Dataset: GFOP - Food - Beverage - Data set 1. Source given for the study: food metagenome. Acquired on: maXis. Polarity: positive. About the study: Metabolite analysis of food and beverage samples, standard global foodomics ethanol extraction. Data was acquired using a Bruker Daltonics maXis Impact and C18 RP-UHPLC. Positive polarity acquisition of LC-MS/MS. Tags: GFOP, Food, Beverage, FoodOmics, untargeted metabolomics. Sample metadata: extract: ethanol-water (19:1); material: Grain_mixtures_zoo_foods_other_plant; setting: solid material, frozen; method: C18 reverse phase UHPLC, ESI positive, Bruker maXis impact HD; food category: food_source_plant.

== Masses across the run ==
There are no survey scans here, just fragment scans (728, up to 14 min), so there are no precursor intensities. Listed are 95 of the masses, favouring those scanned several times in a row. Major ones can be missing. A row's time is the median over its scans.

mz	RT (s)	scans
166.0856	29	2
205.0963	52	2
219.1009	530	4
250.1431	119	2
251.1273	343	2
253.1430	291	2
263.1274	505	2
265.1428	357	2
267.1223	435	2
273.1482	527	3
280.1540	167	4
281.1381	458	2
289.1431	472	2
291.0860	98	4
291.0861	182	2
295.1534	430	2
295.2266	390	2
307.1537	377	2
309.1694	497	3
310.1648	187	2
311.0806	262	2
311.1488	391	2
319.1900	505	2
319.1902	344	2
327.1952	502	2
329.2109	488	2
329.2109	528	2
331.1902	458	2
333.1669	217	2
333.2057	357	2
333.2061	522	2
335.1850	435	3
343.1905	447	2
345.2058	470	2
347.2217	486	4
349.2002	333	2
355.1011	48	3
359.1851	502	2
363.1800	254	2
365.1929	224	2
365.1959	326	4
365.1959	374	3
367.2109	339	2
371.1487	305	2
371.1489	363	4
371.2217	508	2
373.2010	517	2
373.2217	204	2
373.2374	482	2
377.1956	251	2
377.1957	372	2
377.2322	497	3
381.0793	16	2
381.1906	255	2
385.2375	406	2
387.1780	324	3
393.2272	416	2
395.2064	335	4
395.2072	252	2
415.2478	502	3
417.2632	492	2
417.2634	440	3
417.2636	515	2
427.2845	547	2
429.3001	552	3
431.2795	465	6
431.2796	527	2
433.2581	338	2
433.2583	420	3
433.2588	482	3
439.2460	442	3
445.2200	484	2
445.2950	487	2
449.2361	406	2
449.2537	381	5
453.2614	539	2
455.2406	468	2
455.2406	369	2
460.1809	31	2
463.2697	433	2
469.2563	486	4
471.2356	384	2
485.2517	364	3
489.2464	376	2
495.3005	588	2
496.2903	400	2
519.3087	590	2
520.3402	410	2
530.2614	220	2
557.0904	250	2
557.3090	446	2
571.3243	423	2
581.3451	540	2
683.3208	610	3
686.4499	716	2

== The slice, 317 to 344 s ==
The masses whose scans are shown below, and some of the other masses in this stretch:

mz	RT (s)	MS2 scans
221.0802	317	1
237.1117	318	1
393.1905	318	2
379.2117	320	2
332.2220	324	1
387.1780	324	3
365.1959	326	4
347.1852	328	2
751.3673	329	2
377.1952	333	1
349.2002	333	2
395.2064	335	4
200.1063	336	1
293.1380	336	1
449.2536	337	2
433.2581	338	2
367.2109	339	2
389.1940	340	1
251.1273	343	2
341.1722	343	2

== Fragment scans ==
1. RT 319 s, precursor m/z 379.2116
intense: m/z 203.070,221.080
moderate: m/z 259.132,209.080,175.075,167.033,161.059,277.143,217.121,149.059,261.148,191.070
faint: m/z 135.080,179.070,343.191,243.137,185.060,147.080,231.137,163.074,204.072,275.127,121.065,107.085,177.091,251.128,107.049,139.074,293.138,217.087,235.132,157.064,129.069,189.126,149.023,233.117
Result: Likely formula C21H30O6 ([M+H]+, ion C21H31O6+). Estimated probability 0.93.
Assigned peaks: 107.049 = C7H7O+; 107.085 = C8H11+; 121.065 = C8H9O+; 129.069 = C10H9+; 135.080 = C9H11O+; 139.074 = C8H11O2+; 147.080 = C10H11O+; 149.023 = C8H5O3+; 149.059 = C9H9O2+; 157.064 = C11H9O+; 161.059 = C10H9O2+; 163.074 = C10H11O2+; 167.033 = C8H7O4+; 175.075 = C11H11O2+; 177.091 = C11H13O2+; 179.070 = C10H11O3+; 185.060 = C12H9O2+; 189.126 = C13H17O+ loss of C8H14O5; 191.070 = C11H11O3+ loss of C10H20O3; 203.070 = C12H11O3+ loss of C9H20O3; 209.080 = C11H13O4+ loss of C10H18O2; 217.121 = C14H17O2+ loss of C7H14O4; 221.080 = C12H13O4+ loss of C9H18O2; 231.137 = C15H19O2+ loss of C6H12O4; 233.117 = C14H17O3+ loss of C7H14O3; 235.132 = C14H19O3+ loss of C7H12O3; 243.137 = C16H19O2+ loss of C5H12O4; 251.128 = C14H19O4+ loss of C7H12O2; 259.132 = C16H19O3+ loss of C5H12O3; 261.148 = C16H21O3+ loss of C5H10O3; 275.127 = C16H19O4+ loss of C5H12O2; 277.143 = C16H21O4+ loss of C5H10O2; 293.138 = C16H21O5+ loss of C5H10O; 343.191 = C21H27O4+ loss of 2 H2O
Possible structures for C21H30O6 [M+H]+ (probability): CCC(C)C(=O)C1=C(O)C(O)(CC=C(C)C)C(O)(C(=O)CC=C(C)C)C1=O 21%; CC(C)=CCC1(O)C(=O)C(C(=O)CC(C)C)=C(O)C2=C1OC(C(C)(C)O)C2 4%; none of these 75%

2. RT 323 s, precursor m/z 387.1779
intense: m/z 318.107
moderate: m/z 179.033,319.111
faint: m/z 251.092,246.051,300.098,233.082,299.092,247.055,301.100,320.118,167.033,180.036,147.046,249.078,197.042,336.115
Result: Ion formula probably C20H28NaO6+. Estimated probability 0.63.
Assigned peaks: 179.033 = C9H7O4+; 251.092 = C13H15O5+ loss of C7H13NaO

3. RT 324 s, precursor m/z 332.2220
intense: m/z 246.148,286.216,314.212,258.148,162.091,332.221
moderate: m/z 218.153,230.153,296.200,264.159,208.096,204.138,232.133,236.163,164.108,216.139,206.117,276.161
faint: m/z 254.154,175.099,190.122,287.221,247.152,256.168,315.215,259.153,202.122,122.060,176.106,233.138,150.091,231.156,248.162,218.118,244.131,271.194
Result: The ion is C20H30NO3+. Estimated probability 1.00.
Assigned peaks: 122.060 = C7H8NO+; 150.091 = C9H12NO+ loss of C11H18O2; 162.091 = C10H12NO+ loss of C10H18O2; 176.106 = C11H14NO+ loss of C9H16O2; 190.122 = C12H16NO+ loss of C8H14O2; 202.122 = C13H16NO+ loss of C7H14O2; 204.138 = C13H18NO+ loss of C7H12O2; 206.117 = C12H16NO2+ loss of C8H14O; 208.096 = C11H14NO3+ loss of C9H16; 216.139 = C14H18NO+ loss of C6H12O2; 218.118 = C13H16NO2+ loss of C7H14O; 218.153 = C14H20NO+ loss of C6H10O2; 230.153 = C15H20NO+ loss of C5H10O2; 232.133 = C14H18NO2+ loss of C6H12O; 236.163 = C14H22NO2+ loss of C6H8O; 244.131 = C15H18NO2+ loss of C5H12O; 246.148 = C15H20NO2+ loss of C5H10O; 248.162 = C15H22NO2+ loss of C5H8O; 254.154 = C17H20NO+; 256.168 = C17H22NO+ loss of C3H8O2; 258.148 = C16H20NO2+ loss of C4H10O; 264.159 = C15H22NO3+ loss of C5H8; 286.216 = C19H28NO+ loss of CH2O2; 296.200 = C20H26NO+ loss of 2 H2O; 314.212 = C20H28NO2+ loss of H2O; 332.221 = precursor

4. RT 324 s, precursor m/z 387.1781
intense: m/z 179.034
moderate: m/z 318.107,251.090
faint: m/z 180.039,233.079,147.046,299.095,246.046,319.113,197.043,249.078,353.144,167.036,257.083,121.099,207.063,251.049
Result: Ion formula probably C20H28NaO6+. Estimated probability 0.63.
Assigned peaks: 179.034 = C9H7O4+

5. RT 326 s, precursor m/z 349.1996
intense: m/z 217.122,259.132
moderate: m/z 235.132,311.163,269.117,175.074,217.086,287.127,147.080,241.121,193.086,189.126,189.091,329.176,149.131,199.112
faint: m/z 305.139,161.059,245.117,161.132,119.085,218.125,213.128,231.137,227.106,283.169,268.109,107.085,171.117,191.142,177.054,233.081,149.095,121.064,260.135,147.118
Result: Likely formula C20H28O5 ([M+H]+, ion C20H29O5+). Estimated probability 0.82.
Assigned peaks: 107.085 = C8H11+; 119.085 = C9H11+; 121.064 = C8H9O+; 147.080 = C10H11O+; 149.095 = C10H13O+; 149.131 = C11H17+; 161.059 = C10H9O2+ loss of C10H20O3; 161.132 = C12H17+ loss of C8H12O5; 171.117 = C13H15+ loss of C7H14O5; 175.074 = C11H11O2+ loss of C9H18O3; 177.054 = C10H9O3+ loss of C10H20O2; 189.091 = C12H13O2+ loss of C8H16O3; 189.126 = C13H17O+ loss of C7H12O4; 191.142 = C13H19O+ loss of C7H10O4; 193.086 = C11H13O3+ loss of C9H16O2; 199.112 = C14H15O+ loss of C6H14O4; 213.128 = C15H17O+ loss of C5H12O4; 217.086 = C13H13O3+ loss of C7H16O2; 217.122 = C14H17O2+ loss of C6H12O3; 231.137 = C15H19O2+ loss of C5H10O3; 233.081 = C13H13O4+ loss of C7H16O; 235.132 = C14H19O3+ loss of C6H10O2; 245.117 = C15H17O3+ loss of C5H12O2; 259.132 = C16H19O3+ loss of C4H10O2; 269.117 = C17H17O3+; 283.169 = C19H23O2+; 287.127 = C17H19O4+; 305.139 = C17H21O5+ loss of C3H8

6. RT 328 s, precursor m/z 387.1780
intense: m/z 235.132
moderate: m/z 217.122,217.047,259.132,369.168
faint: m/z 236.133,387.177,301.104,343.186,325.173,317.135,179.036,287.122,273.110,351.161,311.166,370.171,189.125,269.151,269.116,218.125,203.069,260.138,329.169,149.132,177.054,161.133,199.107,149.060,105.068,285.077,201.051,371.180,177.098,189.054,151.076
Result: Likely formula C20H28O6 ([M+Na]+, ion C20H28NaO6+). This ion alone may not settle the call. Estimated probability 0.90.
Assigned peaks: 189.125 = C11H18NaO+ loss of C9H10O5; 217.122 = C14H17O2+ loss of C6H11NaO4; 235.132 = C14H19O3+ loss of C6H9NaO3; 259.132 = C16H19O3+ loss of C4H9NaO3; 269.116 = C17H17O3+; 287.122 = C15H20NaO4+ loss of C5H8O2; 325.173 = C19H26NaO3+ loss of CH2O3; 343.186 = C19H28NaO4+ loss of CO2; 369.168 = C20H26NaO5+ loss of H2O; 387.177 = precursor

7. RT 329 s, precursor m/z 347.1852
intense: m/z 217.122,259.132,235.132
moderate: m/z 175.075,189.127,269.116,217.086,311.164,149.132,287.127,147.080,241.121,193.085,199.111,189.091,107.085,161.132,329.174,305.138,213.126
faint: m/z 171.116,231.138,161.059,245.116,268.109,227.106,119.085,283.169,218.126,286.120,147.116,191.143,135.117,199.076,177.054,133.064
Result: The ion is C20H27O5+. Estimated probability 1.00.
Assigned peaks: 107.085 = C8H11+; 119.085 = C9H11+; 133.064 = C9H9O+; 135.117 = C10H15+; 147.080 = C10H11O+; 147.116 = C11H15+; 149.132 = C11H17+ loss of C9H10O5; 161.059 = C10H9O2+ loss of C10H18O3; 161.132 = C12H17+ loss of C8H10O5; 171.116 = C13H15+ loss of C7H12O5; 175.075 = C11H11O2+ loss of C9H16O3; 177.054 = C10H9O3+ loss of C10H18O2; 189.091 = C12H13O2+ loss of C8H14O3; 189.127 = C13H17O+ loss of C7H10O4; 191.143 = C13H19O+ loss of C7H8O4; 193.085 = C11H13O3+ loss of C9H14O2; 199.076 = C13H11O2+ loss of C7H16O3; 199.111 = C14H15O+ loss of C6H12O4; 213.126 = C15H17O+ loss of C5H10O4; 217.086 = C13H13O3+ loss of C7H14O2; 217.122 = C14H17O2+ loss of C6H10O3; 227.106 = C15H15O2+ loss of C5H12O3; 231.138 = C15H19O2+ loss of C5H8O3; 235.132 = C14H19O3+ loss of C6H8O2; 241.121 = C16H17O2+ loss of C4H10O3; 245.116 = C15H17O3+ loss of C5H10O2; 259.132 = C16H19O3+ loss of C4H8O2; 269.116 = C17H17O3+; 283.169 = C19H23O2+ loss of CH2O2 + H2O; 287.127 = C17H19O4+ loss of C3H8O; 305.138 = C17H21O5+ loss of C3H6; 311.164 = C20H23O3+ loss of 2 H2O; 329.174 = C20H25O4+ loss of H2O

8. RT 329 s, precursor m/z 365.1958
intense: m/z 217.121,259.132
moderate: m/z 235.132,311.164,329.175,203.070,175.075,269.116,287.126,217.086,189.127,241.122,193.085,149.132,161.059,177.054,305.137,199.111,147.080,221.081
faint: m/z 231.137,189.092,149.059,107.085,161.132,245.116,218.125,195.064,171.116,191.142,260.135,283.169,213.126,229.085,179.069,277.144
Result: Comes out with scan 6, and together they fit one molecule, C20H28O6, as [M+Na]+ there and [M+H]+ here. So this ion is probably C20H29O6+.
Assigned peaks: 107.085 = C8H11+; 147.080 = C10H11O+; 149.059 = C9H9O2+; 149.132 = C11H17+; 161.059 = C10H9O2+; 161.132 = C12H17+; 171.116 = C13H15+ loss of C7H14O6; 175.075 = C11H11O2+ loss of C9H18O4; 177.054 = C10H9O3+ loss of C10H20O3; 179.069 = C10H11O3+ loss of C10H18O3; 189.127 = C13H17O+ loss of C7H12O5; 191.142 = C13H19O+ loss of C7H10O5; 193.085 = C11H13O3+ loss of C9H16O3; 195.064 = C10H11O4+ loss of C10H18O2; 199.111 = C14H15O+ loss of C6H14O5; 203.070 = C12H11O3+ loss of C8H18O3; 213.126 = C15H17O+ loss of C5H12O5; 217.086 = C13H13O3+ loss of C7H16O3; 217.121 = C14H17O2+ loss of C6H12O4; 221.081 = C12H13O4+ loss of C8H16O2; 231.137 = C15H19O2+ loss of C5H10O4; 235.132 = C14H19O3+ loss of C6H10O3; 245.116 = C15H17O3+ loss of C5H12O3; 259.132 = C16H19O3+ loss of C4H10O3; 269.116 = C17H17O3+; 277.144 = C16H21O4+ loss of C4H8O2; 283.169 = C19H23O2+; 287.126 = C17H19O4+; 305.137 = C17H21O5+ loss of C3H8O; 311.164 = C20H23O3+ loss of 3 H2O; 329.175 = C20H25O4+ loss of 2 H2O
Possible structures for C20H28O6 [M+H]+ (probability): CC(C)C(=O)C1=C(O)C2(O)C(=O)CC3C(C)(C)C(C(C)(C)O)CC32C1=O 19%; none of these 81%

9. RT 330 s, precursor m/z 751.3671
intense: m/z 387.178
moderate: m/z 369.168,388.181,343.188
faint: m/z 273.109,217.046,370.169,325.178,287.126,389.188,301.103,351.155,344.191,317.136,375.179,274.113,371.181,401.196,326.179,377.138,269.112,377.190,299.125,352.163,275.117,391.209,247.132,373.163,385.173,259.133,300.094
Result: Comes out with scan 6, and together they fit one molecule, C20H28O6, as [M+Na]+ there and [2M+Na]+ here. The ion is then C40H56NaO12+.
Assigned peaks: 217.046 = C10H10NaO4+; 301.103 = C15H18NaO5+

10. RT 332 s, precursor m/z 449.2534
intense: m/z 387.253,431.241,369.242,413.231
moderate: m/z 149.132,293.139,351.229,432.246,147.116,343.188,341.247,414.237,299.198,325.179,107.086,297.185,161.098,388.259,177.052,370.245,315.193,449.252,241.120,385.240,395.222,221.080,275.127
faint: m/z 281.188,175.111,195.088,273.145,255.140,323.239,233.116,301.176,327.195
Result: Likely formula C25H36O7 ([M+H]+, ion C25H37O7+). Estimated probability 0.70.
Assigned peaks: 147.116 = C11H15+; 149.132 = C11H17+; 175.111 = C12H15O+; 177.052 = C10H9O3+; 221.080 = C12H13O4+; 233.116 = C14H17O3+; 241.120 = C16H17O2+; 273.145 = C17H21O3+ loss of C8H16O4; 275.127 = C16H19O4+ loss of C9H18O3; 281.188 = C20H25O+ loss of C5H12O6; 293.139 = C16H21O5+ loss of C9H16O2; 297.185 = C20H25O2+ loss of C5H12O5; 299.198 = C20H27O2+ loss of C5H10O5; 301.176 = C19H25O3+ loss of C6H12O4; 315.193 = C20H27O3+ loss of C5H10O4; 327.195 = C21H27O3+ loss of C4H10O4; 341.247 = C23H33O2+ loss of C2H4O5; 343.188 = C21H27O4+ loss of C4H10O3; 351.229 = C24H31O2+; 369.242 = C24H33O3+ loss of CH4O4; 387.253 = C24H35O4+ loss of CH2O3; 395.222 = C25H31O4+ loss of 3 H2O; 413.231 = C25H33O5+ loss of 2 H2O; 431.241 = C25H35O6+ loss of H2O; 449.252 = precursor

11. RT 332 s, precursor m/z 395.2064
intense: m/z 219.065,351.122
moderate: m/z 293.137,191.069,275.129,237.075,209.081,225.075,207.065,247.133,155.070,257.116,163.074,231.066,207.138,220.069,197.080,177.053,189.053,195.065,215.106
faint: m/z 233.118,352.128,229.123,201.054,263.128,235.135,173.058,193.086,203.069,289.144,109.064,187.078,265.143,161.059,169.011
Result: Likely formula C21H30O7 ([M+H]+, ion C21H31O7+). Estimated probability 0.95.
Assigned peaks: 109.064 = C7H9O+; 155.070 = C8H11O3+; 161.059 = C10H9O2+; 163.074 = C10H11O2+; 173.058 = C11H9O2+; 177.053 = C10H9O3+; 189.053 = C11H9O3+; 191.069 = C11H11O3+; 193.086 = C11H13O3+; 195.065 = C10H11O4+; 197.080 = C10H13O4+ loss of C11H18O3; 201.054 = C12H9O3+; 203.069 = C12H11O3+ loss of C9H20O4; 207.065 = C11H11O4+ loss of C10H20O3; 207.138 = C13H19O2+ loss of C8H12O5; 209.081 = C11H13O4+ loss of C10H18O3; 215.106 = C14H15O2+ loss of C7H16O5; 219.065 = C12H11O4+ loss of C9H20O3; 225.075 = C11H13O5+ loss of C10H18O2; 229.123 = C15H17O2+ loss of C6H14O5; 233.118 = C14H17O3+ loss of C7H14O4; 237.075 = C12H13O5+ loss of C9H18O2; 247.133 = C15H19O3+ loss of C6H12O4; 263.128 = C15H19O4+ loss of C6H12O3; 265.143 = C15H21O4+ loss of C6H10O3; 275.129 = C16H19O4+ loss of C5H12O3; 289.144 = C17H21O4+ loss of C4H10O3; 293.137 = C16H21O5+ loss of C5H10O2

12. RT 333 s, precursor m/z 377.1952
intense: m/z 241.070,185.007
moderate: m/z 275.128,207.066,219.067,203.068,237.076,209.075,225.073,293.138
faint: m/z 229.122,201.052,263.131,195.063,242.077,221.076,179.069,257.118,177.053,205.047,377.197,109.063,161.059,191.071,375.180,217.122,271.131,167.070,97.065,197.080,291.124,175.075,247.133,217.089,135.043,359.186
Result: Comes out with scan 11, and the two masses fit one molecule, C21H30O7, as [M+H]+ there and [M+H-H2O]+ here. That would make the ion C21H29O6+.
Assigned peaks: 97.065 = C6H9O+; 109.063 = C7H9O+; 135.043 = C8H7O2+; 161.059 = C10H9O2+; 167.070 = C9H11O3+; 175.075 = C11H11O2+; 177.053 = C10H9O3+; 179.069 = C10H11O3+ loss of C11H18O3; 185.007 = C7H5O6+ loss of C14H24; 191.071 = C11H11O3+ loss of C10H18O3; 195.063 = C10H11O4+ loss of C11H18O2; 197.080 = C10H13O4+ loss of C11H16O2; 201.052 = C12H9O3+ loss of C9H20O3; 203.068 = C12H11O3+ loss of C9H18O3; 205.047 = C11H9O4+ loss of C10H20O2; 207.066 = C11H11O4+ loss of C10H18O2; 217.122 = C14H17O2+ loss of C7H12O4; 225.073 = C11H13O5+ loss of C10H16O; 229.122 = C15H17O2+ loss of C6H12O4; 237.076 = C12H13O5+ loss of C9H16O; 241.070 = C11H13O6+ loss of C10H16; 247.133 = C15H19O3+ loss of C6H10O3; 257.118 = C16H17O3+ loss of C5H12O3; 271.131 = C17H19O3+ loss of C4H10O3; 275.128 = C16H19O4+ loss of C5H10O2; 291.124 = C16H19O5+ loss of C5H10O; 293.138 = C16H21O5+ loss of C5H8O; 359.186 = C21H27O5+ loss of H2O; 377.197 = precursor
Possible structures for C21H28O6 [M+H]+ (probability): CCCCOC(=O)CCC(C)=CCc1c(O)c2c(c(C)c1OC)COC2=O 10%; COc1c(C)c2c(c(O)c1CC=C(C)CCC(=O)OCC(C)C)C(=O)OC2 5%; COc1c(C)c2c(c(O)c1CC=C(C)CCC(=O)OC(C)(C)C)C(=O)OC2 5%; none of these 80%

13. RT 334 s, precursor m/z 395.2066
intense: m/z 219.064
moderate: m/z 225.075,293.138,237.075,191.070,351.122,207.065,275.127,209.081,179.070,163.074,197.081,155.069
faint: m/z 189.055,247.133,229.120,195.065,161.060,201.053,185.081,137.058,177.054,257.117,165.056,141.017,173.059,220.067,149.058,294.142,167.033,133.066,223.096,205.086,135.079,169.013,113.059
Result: Likely formula C21H30O7 ([M+H]+, ion C21H31O7+). Estimated probability 0.94.
Assigned peaks: 113.059 = C6H9O2+; 135.079 = C9H11O+; 137.058 = C8H9O2+; 141.017 = C6H5O4+; 149.058 = C9H9O2+; 155.069 = C8H11O3+; 161.060 = C10H9O2+; 163.074 = C10H11O2+; 167.033 = C8H7O4+; 169.013 = C7H5O5+; 173.059 = C11H9O2+; 177.054 = C10H9O3+; 179.070 = C10H11O3+; 185.081 = C9H13O4+; 189.055 = C11H9O3+; 191.070 = C11H11O3+; 195.065 = C10H11O4+; 197.081 = C10H13O4+ loss of C11H18O3; 201.053 = C12H9O3+; 205.086 = C12H13O3+ loss of C9H18O4; 207.065 = C11H11O4+ loss of C10H20O3; 209.081 = C11H13O4+ loss of C10H18O3; 219.064 = C12H11O4+ loss of C9H20O3; 223.096 = C12H15O4+ loss of C9H16O3; 225.075 = C11H13O5+ loss of C10H18O2; 229.120 = C15H17O2+ loss of C6H14O5; 237.075 = C12H13O5+ loss of C9H18O2; 247.133 = C15H19O3+ loss of C6H12O4; 275.127 = C16H19O4+ loss of C5H12O3; 293.138 = C16H21O5+ loss of C5H10O2

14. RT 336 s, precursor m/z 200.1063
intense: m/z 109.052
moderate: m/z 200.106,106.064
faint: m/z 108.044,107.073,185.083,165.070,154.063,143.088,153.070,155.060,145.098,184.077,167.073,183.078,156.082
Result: Likely formula C13H13NO ([M+H]+, ion C13H14NO+). Estimated probability 0.99.
Assigned peaks: 106.064 = C7H8N+ loss of C6H6O; 108.044 = C6H6NO+ loss of C7H8; 165.070 = C13H9+ loss of H2O + NH3; 200.106 = precursor

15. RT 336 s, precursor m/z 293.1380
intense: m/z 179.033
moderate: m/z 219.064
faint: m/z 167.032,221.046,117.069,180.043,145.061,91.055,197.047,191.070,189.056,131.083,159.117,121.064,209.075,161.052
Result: Ion formula probably C16H21O5+. Estimated probability 0.84.
Assigned peaks: 91.055 = C7H7+; 117.069 = C9H9+ loss of C7H12O5; 121.064 = C8H9O+ loss of C8H12O4; 159.117 = C12H15+ loss of C4H6O5; 167.032 = C8H7O4+ loss of C8H14O; 179.033 = C9H7O4+ loss of C7H14O; 191.070 = C11H11O3+ loss of C5H10O2; 219.064 = C12H11O4+ loss of C4H10O

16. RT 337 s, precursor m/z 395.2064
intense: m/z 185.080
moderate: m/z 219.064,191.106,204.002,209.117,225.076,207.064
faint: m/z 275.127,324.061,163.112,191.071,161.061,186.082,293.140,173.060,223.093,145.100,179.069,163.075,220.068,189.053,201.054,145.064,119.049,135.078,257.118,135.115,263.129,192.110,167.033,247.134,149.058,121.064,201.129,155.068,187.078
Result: Likely formula C21H30O7 ([M+H]+, ion C21H31O7+). This scan alone may not settle the call. Estimated probability 0.90.
Assigned peaks: 119.049 = C8H7O+; 121.064 = C8H9O+; 135.115 = C10H15+; 145.064 = C10H9O+; 145.100 = C11H13+; 149.058 = C9H9O2+; 155.068 = C8H11O3+; 163.075 = C10H11O2+; 163.112 = C11H15O+; 167.033 = C8H7O4+; 173.060 = C11H9O2+; 179.069 = C10H11O3+; 185.080 = C9H13O4+; 189.053 = C11H9O3+; 191.071 = C11H11O3+; 191.106 = C12H15O2+; 201.054 = C12H9O3+; 207.064 = C11H11O4+ loss of C10H20O3; 209.117 = C12H17O3+ loss of C9H14O4; 219.064 = C12H11O4+ loss of C9H20O3; 225.076 = C11H13O5+ loss of C10H18O2; 275.127 = C16H19O4+ loss of C5H12O3

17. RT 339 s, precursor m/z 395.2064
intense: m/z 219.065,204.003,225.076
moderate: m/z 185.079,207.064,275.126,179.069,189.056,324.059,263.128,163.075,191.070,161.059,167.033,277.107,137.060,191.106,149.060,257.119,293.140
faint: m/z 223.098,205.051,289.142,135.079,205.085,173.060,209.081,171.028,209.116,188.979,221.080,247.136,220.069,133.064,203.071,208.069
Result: Likely formula C21H30O7 ([M+H]+, ion C21H31O7+). This scan alone may not settle the call. Estimated probability 0.89.
Assigned peaks: 133.064 = C9H9O+; 135.079 = C9H11O+; 137.060 = C8H9O2+; 149.060 = C9H9O2+; 161.059 = C10H9O2+; 163.075 = C10H11O2+; 167.033 = C8H7O4+; 171.028 = C7H7O5+; 173.060 = C11H9O2+; 179.069 = C10H11O3+; 185.079 = C9H13O4+; 191.070 = C11H11O3+; 191.106 = C12H15O2+; 205.085 = C12H13O3+ loss of C9H18O4; 207.064 = C11H11O4+ loss of C10H20O3; 209.081 = C11H13O4+ loss of C10H18O3; 209.116 = C12H17O3+ loss of C9H14O4; 219.065 = C12H11O4+ loss of C9H20O3; 221.080 = C12H13O4+ loss of C9H18O3; 225.076 = C11H13O5+ loss of C10H18O2; 263.128 = C15H19O4+ loss of C6H12O3; 275.126 = C16H19O4+ loss of C5H12O3; 277.107 = C15H17O5+ loss of C6H14O2; 289.142 = C17H21O4+ loss of C4H10O3

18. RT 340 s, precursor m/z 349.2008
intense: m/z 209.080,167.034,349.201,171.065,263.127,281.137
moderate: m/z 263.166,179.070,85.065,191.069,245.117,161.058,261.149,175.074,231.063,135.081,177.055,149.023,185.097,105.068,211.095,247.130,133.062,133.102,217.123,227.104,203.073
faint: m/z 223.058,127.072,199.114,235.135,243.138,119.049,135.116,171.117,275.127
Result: Likely formula C20H28O5 ([M+H]+, ion C20H29O5+). Estimated probability 0.88.
Assigned peaks: 85.065 = C5H9O+; 105.068 = C8H9+; 119.049 = C8H7O+; 133.102 = C10H13+; 135.081 = C9H11O+; 135.116 = C10H15+; 149.023 = C8H5O3+; 161.058 = C10H9O2+ loss of C10H20O3; 167.034 = C8H7O4+ loss of C12H22O; 171.065 = C8H11O4+ loss of C12H18O; 171.117 = C13H15+ loss of C7H14O5; 175.074 = C11H11O2+ loss of C9H18O3; 177.055 = C10H9O3+ loss of C10H20O2; 179.070 = C10H11O3+ loss of C10H18O2; 191.069 = C11H11O3+ loss of C9H18O2; 209.080 = C11H13O4+ loss of C9H16O; 211.095 = C11H15O4+ loss of C9H14O; 217.123 = C14H17O2+ loss of C6H12O3; 223.058 = C11H11O5+ loss of C9H18; 243.138 = C16H19O2+ loss of C4H10O3; 245.117 = C15H17O3+ loss of C5H12O2; 247.130 = C15H19O3+ loss of C5H10O2; 261.149 = C16H21O3+ loss of C4H8O2; 263.127 = C15H19O4+ loss of C5H10O; 275.127 = C16H19O4+ loss of C4H10O; 281.137 = C15H21O5+ loss of C5H8; 349.201 = precursor

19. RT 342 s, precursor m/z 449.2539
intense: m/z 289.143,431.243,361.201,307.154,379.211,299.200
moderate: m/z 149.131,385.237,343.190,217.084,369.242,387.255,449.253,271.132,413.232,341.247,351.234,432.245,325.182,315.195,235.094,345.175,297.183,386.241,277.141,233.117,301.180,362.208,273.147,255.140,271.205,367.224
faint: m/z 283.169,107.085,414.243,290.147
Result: Ion formula probably C25H37O7+. Estimated probability 0.90.
Assigned peaks: 107.085 = C8H11+; 149.131 = C11H17+; 217.084 = C13H13O3+; 233.117 = C14H17O3+; 235.094 = C13H15O4+; 271.132 = C17H19O3+ loss of C8H18O4; 271.205 = C19H27O+ loss of C6H10O6; 273.147 = C17H21O3+ loss of C8H16O4; 277.141 = C16H21O4+ loss of C9H16O3; 283.169 = C19H23O2+ loss of C6H14O5; 289.143 = C17H21O4+ loss of C8H16O3; 297.183 = C20H25O2+ loss of C5H12O5; 299.200 = C20H27O2+ loss of C5H10O5; 301.180 = C19H25O3+ loss of C6H12O4; 307.154 = C17H23O5+ loss of C8H14O2; 315.195 = C20H27O3+ loss of C5H10O4; 341.247 = C23H33O2+ loss of C2H4O5; 343.190 = C21H27O4+ loss of C4H10O3; 361.201 = C21H29O5+ loss of C4H8O2; 367.224 = C24H31O3+; 369.242 = C24H33O3+ loss of CH4O4; 379.211 = C21H31O6+ loss of C4H6O; 385.237 = C24H33O4+ loss of CH2O2 + H2O; 413.232 = C25H33O5+ loss of 2 H2O; 431.243 = C25H35O6+ loss of H2O; 449.253 = precursor

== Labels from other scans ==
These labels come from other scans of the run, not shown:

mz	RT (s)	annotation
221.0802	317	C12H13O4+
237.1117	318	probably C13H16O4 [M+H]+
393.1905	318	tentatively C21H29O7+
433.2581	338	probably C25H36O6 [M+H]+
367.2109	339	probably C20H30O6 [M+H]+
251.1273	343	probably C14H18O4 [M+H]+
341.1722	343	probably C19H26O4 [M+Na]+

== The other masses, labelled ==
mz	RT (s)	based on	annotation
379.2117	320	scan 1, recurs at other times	probably C21H30O6 [M+H]+ (perhaps background, or a peak's tail)
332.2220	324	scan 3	C20H30NO3+
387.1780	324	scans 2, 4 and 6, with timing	probably [M+Na]+ of the molecule that gives 365.1959 (C20H28O6)
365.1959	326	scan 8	probably C20H28O6 [M+H]+
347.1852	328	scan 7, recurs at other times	C20H27O5+ (perhaps background, or a peak's tail)
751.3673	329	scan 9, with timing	probably [2M+Na]+ of the molecule that gives 365.1959 (C20H28O6)
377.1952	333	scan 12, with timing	probably [M+H-H2O]+ of the molecule that gives 395.2064 (C21H30O7)
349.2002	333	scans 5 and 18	probably C20H28O5 [M+H]+
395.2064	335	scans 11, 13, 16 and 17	probably C21H30O7 [M+H]+
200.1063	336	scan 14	probably C13H13NO [M+H]+
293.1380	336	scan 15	tentatively C16H21O5+
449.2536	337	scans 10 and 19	probably C25H36O7 [M+H]+
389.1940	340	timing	probably [M+Na]+ of the molecule that gives 367.2109 (C20H30O6)

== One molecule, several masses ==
- At 326 s, 3 masses probably come from one molecule, C20H28O6: 365.1959 [M+H]+, 387.1780 [M+Na]+ and 751.3673 [2M+Na]+.
- At 335 s, 2 masses probably come from one molecule, C21H30O7: 395.2064 [M+H]+ and 377.1952 [M+H-H2O]+.
- At 339 s, 2 masses probably come from one molecule, C20H30O6: 367.2109 [M+H]+ and 389.1940 [M+Na]+.